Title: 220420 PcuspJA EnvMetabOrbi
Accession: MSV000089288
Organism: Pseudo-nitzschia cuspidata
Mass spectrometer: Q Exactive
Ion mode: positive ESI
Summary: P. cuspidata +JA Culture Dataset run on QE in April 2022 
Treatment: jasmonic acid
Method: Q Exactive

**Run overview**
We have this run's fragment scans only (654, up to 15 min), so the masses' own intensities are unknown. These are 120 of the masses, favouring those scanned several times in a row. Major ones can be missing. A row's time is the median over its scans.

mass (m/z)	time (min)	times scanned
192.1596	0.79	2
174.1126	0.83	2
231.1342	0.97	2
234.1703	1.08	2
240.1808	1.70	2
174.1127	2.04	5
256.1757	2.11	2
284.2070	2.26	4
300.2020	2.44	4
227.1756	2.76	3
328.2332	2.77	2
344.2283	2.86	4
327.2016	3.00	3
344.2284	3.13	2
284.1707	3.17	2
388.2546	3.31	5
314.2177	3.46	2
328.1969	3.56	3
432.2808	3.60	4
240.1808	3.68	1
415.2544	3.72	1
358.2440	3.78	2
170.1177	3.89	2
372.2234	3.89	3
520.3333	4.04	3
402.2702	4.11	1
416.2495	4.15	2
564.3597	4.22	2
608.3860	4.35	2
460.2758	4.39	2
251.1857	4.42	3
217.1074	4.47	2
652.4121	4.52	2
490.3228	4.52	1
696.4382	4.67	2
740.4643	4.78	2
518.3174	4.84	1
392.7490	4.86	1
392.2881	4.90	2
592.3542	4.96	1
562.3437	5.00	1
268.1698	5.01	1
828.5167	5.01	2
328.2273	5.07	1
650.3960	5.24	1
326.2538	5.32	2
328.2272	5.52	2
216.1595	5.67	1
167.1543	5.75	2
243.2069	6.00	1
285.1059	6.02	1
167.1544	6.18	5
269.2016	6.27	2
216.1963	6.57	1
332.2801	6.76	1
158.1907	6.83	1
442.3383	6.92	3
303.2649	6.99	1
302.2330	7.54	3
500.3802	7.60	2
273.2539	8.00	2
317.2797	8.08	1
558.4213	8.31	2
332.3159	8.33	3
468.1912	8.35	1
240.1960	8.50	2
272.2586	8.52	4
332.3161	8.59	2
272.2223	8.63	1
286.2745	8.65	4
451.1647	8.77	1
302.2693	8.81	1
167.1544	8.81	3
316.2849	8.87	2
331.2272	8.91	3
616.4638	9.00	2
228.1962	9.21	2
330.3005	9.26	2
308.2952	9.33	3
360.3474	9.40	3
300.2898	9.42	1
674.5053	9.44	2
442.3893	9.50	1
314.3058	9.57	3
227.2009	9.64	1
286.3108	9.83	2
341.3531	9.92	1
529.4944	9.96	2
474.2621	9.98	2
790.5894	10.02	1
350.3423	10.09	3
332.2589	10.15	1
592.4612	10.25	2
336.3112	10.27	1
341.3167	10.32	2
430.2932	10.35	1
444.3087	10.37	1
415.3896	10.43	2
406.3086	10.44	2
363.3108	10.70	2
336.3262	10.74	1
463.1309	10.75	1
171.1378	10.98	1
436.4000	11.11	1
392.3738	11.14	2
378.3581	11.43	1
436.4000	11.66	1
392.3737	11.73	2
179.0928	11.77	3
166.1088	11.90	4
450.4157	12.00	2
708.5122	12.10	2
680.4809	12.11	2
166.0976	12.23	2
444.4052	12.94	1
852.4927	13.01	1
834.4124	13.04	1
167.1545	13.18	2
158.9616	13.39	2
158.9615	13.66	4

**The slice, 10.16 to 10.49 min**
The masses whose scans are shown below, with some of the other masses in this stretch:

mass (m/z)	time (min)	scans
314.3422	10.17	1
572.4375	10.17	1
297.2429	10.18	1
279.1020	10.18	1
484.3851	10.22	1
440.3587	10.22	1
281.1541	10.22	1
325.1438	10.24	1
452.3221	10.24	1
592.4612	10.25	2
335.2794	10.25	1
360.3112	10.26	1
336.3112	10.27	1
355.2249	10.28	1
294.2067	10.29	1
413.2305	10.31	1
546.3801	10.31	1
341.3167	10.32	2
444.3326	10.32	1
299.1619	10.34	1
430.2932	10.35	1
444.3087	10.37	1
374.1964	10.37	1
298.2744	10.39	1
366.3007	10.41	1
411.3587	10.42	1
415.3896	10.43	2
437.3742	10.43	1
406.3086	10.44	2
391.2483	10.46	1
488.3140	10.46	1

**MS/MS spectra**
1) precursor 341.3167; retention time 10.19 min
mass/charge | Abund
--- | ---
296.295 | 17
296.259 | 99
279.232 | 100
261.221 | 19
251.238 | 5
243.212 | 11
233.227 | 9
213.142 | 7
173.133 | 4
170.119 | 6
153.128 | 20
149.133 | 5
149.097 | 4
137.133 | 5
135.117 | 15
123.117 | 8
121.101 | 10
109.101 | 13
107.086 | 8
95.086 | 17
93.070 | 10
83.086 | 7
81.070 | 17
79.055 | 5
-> Losses from the precursor: CH3NO to 296.295, C2H7N to 296.259. By mass alone: 153.128 C10H17O+, 149.133 C11H17+, 137.133 C10H17+, 135.117 C10H15+, 123.117 C9H15+, 121.101 C9H13+, 109.101 C8H13+, 107.086 C8H11+, 95.086 C7H11+, 93.070 C7H9+, 83.086 C6H11+, 81.070 C6H9+, 79.055 C6H7+. Ranked ion formulas (unconfirmed): C20H41N2O2+, score 0.31.

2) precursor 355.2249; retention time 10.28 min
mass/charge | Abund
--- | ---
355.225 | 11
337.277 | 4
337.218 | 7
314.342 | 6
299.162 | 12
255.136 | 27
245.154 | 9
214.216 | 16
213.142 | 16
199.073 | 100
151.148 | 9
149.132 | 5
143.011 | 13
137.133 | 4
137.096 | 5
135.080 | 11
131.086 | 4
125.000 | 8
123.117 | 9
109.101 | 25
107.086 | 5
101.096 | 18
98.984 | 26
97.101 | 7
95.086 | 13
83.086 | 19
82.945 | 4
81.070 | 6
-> Ion C16H36O6P+, likely [M+H]+ of C16H35O6P; structure open. Confidence 0.94. Class: Organic phosphoric acids and derivatives.
Possible structures for C16H35O6P [M+H]+ (probability):
CCCCOCCOP(=O)(OCCCC)OCCOCCCC (in silico) 0.22
none of these 0.78
Peak assignments:
355.225 C16H36O6P+ precursor
299.162 C12H28O6P+ (loss of C4H8)
255.136 C10H24O5P+
199.073 C6H16O5P+
151.148 C11H19+
149.132 C11H17+
143.011 C2H8O5P+
137.133 C10H17+
137.096 C9H13O+
135.080 C9H11O+
131.086 C10H11+
125.000 C2H6O4P+
123.117 C9H15+
109.101 C8H13+
107.086 C8H11+
101.096 C6H13O+
98.984 H4O4P+
97.101 C7H13+
95.086 C7H11+
83.086 C6H11+
81.070 C6H9+

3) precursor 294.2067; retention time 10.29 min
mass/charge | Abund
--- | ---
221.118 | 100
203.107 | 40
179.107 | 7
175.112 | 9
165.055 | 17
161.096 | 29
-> The ion is C17H28NO3+. Confidence 1.00. Class: Benzene and substituted derivatives.
Peak assignments:
221.118 C13H17O3+ (loss of C4H11N)
179.107 C11H15O2+
175.112 C12H15O+
165.055 C9H9O3+
161.096 C11H13O+

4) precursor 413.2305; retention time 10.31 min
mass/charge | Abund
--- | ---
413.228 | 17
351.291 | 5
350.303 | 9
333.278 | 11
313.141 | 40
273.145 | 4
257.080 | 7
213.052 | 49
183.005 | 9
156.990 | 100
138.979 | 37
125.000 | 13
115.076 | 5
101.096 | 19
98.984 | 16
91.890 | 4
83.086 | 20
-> Ion C18H38O8P+, likely [M+H]+ of C18H37O8P; structure open. Confidence 0.94.
Possible structures for C18H37O8P [M+H]+ (probability):
CCCCOCCOP(=O)(OCCOCCCC)OCC(=O)OCCCC (in silico) 0.17
none of these 0.83
Peak assignments:
413.228 C18H38O8P+ precursor
313.141 C12H26O7P+
213.052 C6H14O6P+
183.005 C4H8O6P+
156.990 C2H6O6P+
138.979 C2H4O5P+
125.000 C2H6O4P+
115.076 C6H11O2+
101.096 C6H13O+
98.984 H4O4P+
83.086 C6H11+

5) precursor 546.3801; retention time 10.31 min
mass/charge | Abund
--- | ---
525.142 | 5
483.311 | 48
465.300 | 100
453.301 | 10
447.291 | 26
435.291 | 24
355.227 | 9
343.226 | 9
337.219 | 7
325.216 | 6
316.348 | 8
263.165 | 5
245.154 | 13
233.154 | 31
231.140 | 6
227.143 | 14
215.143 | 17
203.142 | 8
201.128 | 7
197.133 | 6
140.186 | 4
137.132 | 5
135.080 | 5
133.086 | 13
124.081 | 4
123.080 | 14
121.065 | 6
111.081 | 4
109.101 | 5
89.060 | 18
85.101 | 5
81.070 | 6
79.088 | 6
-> Ion formula probably C32H52NO6+. Confidence 0.58.
Peak assignments:
483.311 C30H43O5+
465.300 C30H41O4+
453.301 C29H41O4+
447.291 C30H39O3+
355.227 C23H31O3+
343.226 C22H31O3+
325.216 C22H29O2+
263.165 C16H23O3+
245.154 C16H21O2+
233.154 C15H21O2+
227.143 C16H19O+
215.143 C15H19O+
201.128 C14H17O+
197.133 C15H17+
135.080 C9H11O+
123.080 C8H11O+
121.065 C8H9O+
111.081 C7H11O+
109.101 C8H13+
85.101 C6H13+
81.070 C6H9+

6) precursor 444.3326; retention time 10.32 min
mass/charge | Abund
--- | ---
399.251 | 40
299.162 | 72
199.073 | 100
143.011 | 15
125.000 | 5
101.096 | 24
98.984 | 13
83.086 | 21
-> Ion C24H46NO6+, likely [M+NH4]+ of C24H42O6; structure open. Much of the strong signal is not assigned to this ion.

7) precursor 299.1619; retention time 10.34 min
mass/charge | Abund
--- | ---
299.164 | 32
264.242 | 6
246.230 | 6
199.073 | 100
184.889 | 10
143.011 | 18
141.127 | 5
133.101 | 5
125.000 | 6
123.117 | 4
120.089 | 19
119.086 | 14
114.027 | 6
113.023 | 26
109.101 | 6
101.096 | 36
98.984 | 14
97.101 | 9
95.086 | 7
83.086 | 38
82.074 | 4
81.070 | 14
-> Likely Bis(2-butoxyethyl) hydrogen phosphate, CCCCOCCOP(=O)(O)OCCOCCCC or a close isomer (C12H27O6P, [M+H]+). Confidence 0.75. Class: Organic phosphoric acids and derivatives.
Possible structures for C12H27O6P [M+H]+ (probability):
Bis(2-butoxyethyl) hydrogen phosphate, CCCCOCCOP(=O)(O)OCCOCCCC 0.39
none of these 0.61
Peak assignments:
299.164 C12H28O6P+ precursor
199.073 C6H16O5P+
143.011 C2H8O5P+
141.127 C9H17O+
133.101 C10H13+
125.000 C2H6O4P+
123.117 C9H15+
119.086 C9H11+
113.023 C5H5O3+
109.101 C8H13+
101.096 C6H13O+
98.984 H4O4P+
97.101 C7H13+
95.086 C7H11+
83.086 C6H11+
81.070 C6H9+

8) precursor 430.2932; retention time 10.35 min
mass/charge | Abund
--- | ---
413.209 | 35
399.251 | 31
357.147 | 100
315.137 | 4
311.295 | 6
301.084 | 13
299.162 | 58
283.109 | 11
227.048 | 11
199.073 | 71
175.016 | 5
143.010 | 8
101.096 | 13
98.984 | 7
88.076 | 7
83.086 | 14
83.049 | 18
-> Ion formula probably C19H45NO7P+. Confidence 0.55.
Peak assignments:
399.251 C18H40O7P+ (loss of CH5N)
299.162 C12H28O6P+
199.073 C6H16O5P+
175.016 C6H8O4P+
143.010 C2H8O5P+
101.096 C6H13O+
98.984 H4O4P+
83.086 C6H11+
83.049 C5H7O+

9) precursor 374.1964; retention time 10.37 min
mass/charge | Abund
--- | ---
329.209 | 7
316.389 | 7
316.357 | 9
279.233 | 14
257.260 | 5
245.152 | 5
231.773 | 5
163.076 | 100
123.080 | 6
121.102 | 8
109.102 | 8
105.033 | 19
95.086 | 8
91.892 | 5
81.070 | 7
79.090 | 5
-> Ion formula probably C21H28NO5+. Confidence 0.73.
Peak assignments:
163.076 C10H11O2+
123.080 C8H11O+
121.102 C9H13+
109.102 C8H13+
105.033 C7H5O+
95.086 C7H11+
81.070 C6H9+

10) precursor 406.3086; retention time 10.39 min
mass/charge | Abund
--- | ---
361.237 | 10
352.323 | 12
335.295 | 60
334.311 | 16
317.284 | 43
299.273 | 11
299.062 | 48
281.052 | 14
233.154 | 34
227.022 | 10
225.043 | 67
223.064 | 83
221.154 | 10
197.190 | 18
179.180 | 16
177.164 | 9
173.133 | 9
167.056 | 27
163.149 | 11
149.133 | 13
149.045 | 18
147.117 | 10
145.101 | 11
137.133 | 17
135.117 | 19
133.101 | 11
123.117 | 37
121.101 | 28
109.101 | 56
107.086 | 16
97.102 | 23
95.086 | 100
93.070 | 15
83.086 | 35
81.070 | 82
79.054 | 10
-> By mass alone: 173.133 C13H17+, 163.149 C12H19+, 149.133 C11H17+, 149.045 C5H9O5+, 147.117 C11H15+, 145.101 C11H13+, 137.133 C10H17+, 135.117 C10H15+, 133.101 C10H13+, 123.117 C9H15+, 121.101 C9H13+, 109.101 C8H13+, 107.086 C8H11+, 97.102 C7H13+, 95.086 C7H11+, 93.070 C7H9+, 83.086 C6H11+, 81.070 C6H9+, 79.054 C6H7+.

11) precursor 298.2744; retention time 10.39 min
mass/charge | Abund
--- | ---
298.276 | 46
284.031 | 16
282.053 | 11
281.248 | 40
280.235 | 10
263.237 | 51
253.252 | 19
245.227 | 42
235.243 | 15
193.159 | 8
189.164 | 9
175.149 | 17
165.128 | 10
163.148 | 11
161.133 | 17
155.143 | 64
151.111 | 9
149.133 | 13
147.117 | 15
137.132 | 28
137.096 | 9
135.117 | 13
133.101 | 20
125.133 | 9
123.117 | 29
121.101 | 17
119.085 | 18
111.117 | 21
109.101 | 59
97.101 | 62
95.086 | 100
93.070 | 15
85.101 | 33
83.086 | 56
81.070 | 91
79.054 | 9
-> The ion is C18H36NO2+. Confidence 1.00. Class: Fatty Acyls.
Peak assignments:
298.276 C18H36NO2+ precursor
281.248 C18H33O2+ (loss of NH3)
263.237 C18H31O+ (loss of H2O + NH3)
253.252 C17H33O+ (loss of CH3NO)
245.227 C18H29+ (loss of 2 H2O + NH3)
235.243 C17H31+ (loss of CH5NO2)
163.148 C12H19+
161.133 C12H17+
155.143 C10H19O+
151.111 C10H15O+
149.133 C11H17+
147.117 C11H15+
137.132 C10H17+
137.096 C9H13O+
135.117 C10H15+
133.101 C10H13+
125.133 C9H17+
123.117 C9H15+
121.101 C9H13+
119.085 C9H11+
111.117 C8H15+
109.101 C8H13+
97.101 C7H13+
95.086 C7H11+
93.070 C7H9+
85.101 C6H13+
83.086 C6H11+
81.070 C6H9+
79.054 C6H7+

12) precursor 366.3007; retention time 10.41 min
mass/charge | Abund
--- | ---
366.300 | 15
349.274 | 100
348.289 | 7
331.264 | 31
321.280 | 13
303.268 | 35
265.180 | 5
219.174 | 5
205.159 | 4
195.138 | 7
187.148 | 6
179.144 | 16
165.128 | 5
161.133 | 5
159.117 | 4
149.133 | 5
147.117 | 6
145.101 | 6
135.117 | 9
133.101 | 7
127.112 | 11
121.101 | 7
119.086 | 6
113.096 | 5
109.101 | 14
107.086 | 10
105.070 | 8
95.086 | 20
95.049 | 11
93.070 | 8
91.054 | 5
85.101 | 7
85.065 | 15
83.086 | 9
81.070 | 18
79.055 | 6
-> The ion is C22H40NO3+. Confidence 1.00.
Peak assignments:
366.300 C22H40NO3+ precursor
349.274 C22H37O3+ (loss of NH3)
348.289 C22H38NO2+ (loss of H2O)
331.264 C22H35O2+ (loss of H2O + NH3)
321.280 C21H37O2+ (loss of CH3NO)
303.268 C21H35O+ (loss of CH5NO2)
265.180 C16H25O3+
219.174 C15H23O+
205.159 C14H21O+
195.138 C12H19O2+
187.148 C14H19+
179.144 C12H19O+
165.128 C11H17O+
161.133 C12H17+
159.117 C12H15+
149.133 C11H17+
147.117 C11H15+
145.101 C11H13+
135.117 C10H15+
133.101 C10H13+
127.112 C8H15O+
121.101 C9H13+
119.086 C9H11+
113.096 C7H13O+
109.101 C8H13+
107.086 C8H11+
105.070 C8H9+
95.086 C7H11+
95.049 C6H7O+
93.070 C7H9+
91.054 C7H7+
85.101 C6H13+
85.065 C5H9O+
83.086 C6H11+
81.070 C6H9+
79.055 C6H7+

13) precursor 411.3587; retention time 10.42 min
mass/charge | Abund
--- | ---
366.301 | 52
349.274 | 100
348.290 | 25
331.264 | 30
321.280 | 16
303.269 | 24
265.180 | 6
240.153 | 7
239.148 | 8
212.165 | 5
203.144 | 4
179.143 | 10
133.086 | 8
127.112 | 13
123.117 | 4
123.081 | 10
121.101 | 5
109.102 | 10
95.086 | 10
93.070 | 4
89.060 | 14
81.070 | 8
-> Losses from the precursor: C2H7N to 366.301. By mass alone: 133.086 C6H13O3+, 127.112 C8H15O+, 123.081 C8H11O+, 121.101 C9H13+, 109.102 C8H13+, 95.086 C7H11+, 89.060 C4H9O2+, 81.070 C6H9+. Ranked ion formulas (unconfirmed): C24H47N2O3+, score 0.30.

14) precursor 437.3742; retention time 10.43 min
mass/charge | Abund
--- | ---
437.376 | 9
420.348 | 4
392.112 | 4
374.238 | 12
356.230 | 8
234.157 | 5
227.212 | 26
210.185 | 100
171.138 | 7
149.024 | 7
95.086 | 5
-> The ion is C26H49N2O3+. Confidence 0.98.
Peak assignments:
437.376 C26H49N2O3+ precursor
420.348 C26H46NO3+ (loss of NH3)
227.212 C13H27N2O+
210.185 C13H24NO+
171.138 C10H19O2+
149.024 C8H5O3+
95.086 C7H11+

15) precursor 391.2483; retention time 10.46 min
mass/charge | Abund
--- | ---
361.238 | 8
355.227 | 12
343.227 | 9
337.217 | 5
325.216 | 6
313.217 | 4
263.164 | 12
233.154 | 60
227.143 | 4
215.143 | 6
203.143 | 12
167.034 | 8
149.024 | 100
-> The ion is C23H35O5+. Confidence 0.99.
Peak assignments:
361.238 C22H33O4+ (loss of CH2O)
355.227 C23H31O3+ (loss of 2 H2O)
343.227 C22H31O3+ (loss of CH4O2)
337.217 C23H29O2+ (loss of 3 H2O)
325.216 C22H29O2+
313.217 C21H29O2+ (loss of C2H6O3)
263.164 C16H23O3+
233.154 C15H21O2+
227.143 C16H19O+
215.143 C15H19O+
203.143 C14H19O+
167.034 C8H7O4+
149.024 C8H5O3+

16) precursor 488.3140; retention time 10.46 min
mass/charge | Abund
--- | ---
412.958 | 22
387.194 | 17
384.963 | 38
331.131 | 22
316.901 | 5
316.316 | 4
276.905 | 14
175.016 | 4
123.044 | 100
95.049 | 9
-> Ion formula probably C25H47NO6P+. Confidence 0.51.
Peak assignments:
387.194 C19H32O6P+
331.131 C15H24O6P+
175.016 C6H8O4P+
123.044 C7H7O2+
95.049 C6H7O+

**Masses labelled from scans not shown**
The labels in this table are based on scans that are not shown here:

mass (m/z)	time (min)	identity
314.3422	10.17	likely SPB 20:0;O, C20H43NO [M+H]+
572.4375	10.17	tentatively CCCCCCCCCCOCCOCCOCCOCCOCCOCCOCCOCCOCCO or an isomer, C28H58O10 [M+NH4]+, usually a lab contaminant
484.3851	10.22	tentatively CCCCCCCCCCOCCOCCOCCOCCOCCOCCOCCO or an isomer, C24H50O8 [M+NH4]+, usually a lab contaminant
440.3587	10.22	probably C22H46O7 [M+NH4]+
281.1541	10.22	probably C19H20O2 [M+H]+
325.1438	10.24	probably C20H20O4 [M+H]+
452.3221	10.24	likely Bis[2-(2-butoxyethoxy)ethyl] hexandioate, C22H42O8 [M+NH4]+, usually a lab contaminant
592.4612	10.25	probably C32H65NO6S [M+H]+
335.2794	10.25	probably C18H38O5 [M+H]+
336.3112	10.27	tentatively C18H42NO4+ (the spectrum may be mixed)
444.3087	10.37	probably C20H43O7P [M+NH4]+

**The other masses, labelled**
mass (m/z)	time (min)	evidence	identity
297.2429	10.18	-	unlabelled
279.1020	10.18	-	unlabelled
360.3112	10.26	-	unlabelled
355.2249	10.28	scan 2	probably C16H35O6P [M+H]+
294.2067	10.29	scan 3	C17H28NO3+
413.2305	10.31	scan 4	probably C18H37O8P [M+H]+
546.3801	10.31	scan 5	tentatively C32H52NO6+
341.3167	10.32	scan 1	unlabelled
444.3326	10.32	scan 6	probably C24H42O6 [M+NH4]+ (the spectrum may be mixed)
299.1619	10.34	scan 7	likely Bis(2-butoxyethyl) hydrogen phosphate or an isomer, C12H27O6P [M+H]+, usually a lab contaminant
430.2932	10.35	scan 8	tentatively C19H45NO7P+
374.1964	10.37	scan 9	tentatively C21H28NO5+
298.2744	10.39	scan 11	C18H36NO2+
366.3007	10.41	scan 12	C22H40NO3+
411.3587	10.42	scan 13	unlabelled
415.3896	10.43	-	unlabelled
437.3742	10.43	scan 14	C26H49N2O3+
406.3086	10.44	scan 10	unlabelled
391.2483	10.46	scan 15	C23H35O5+
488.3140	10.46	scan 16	tentatively C25H47NO6P+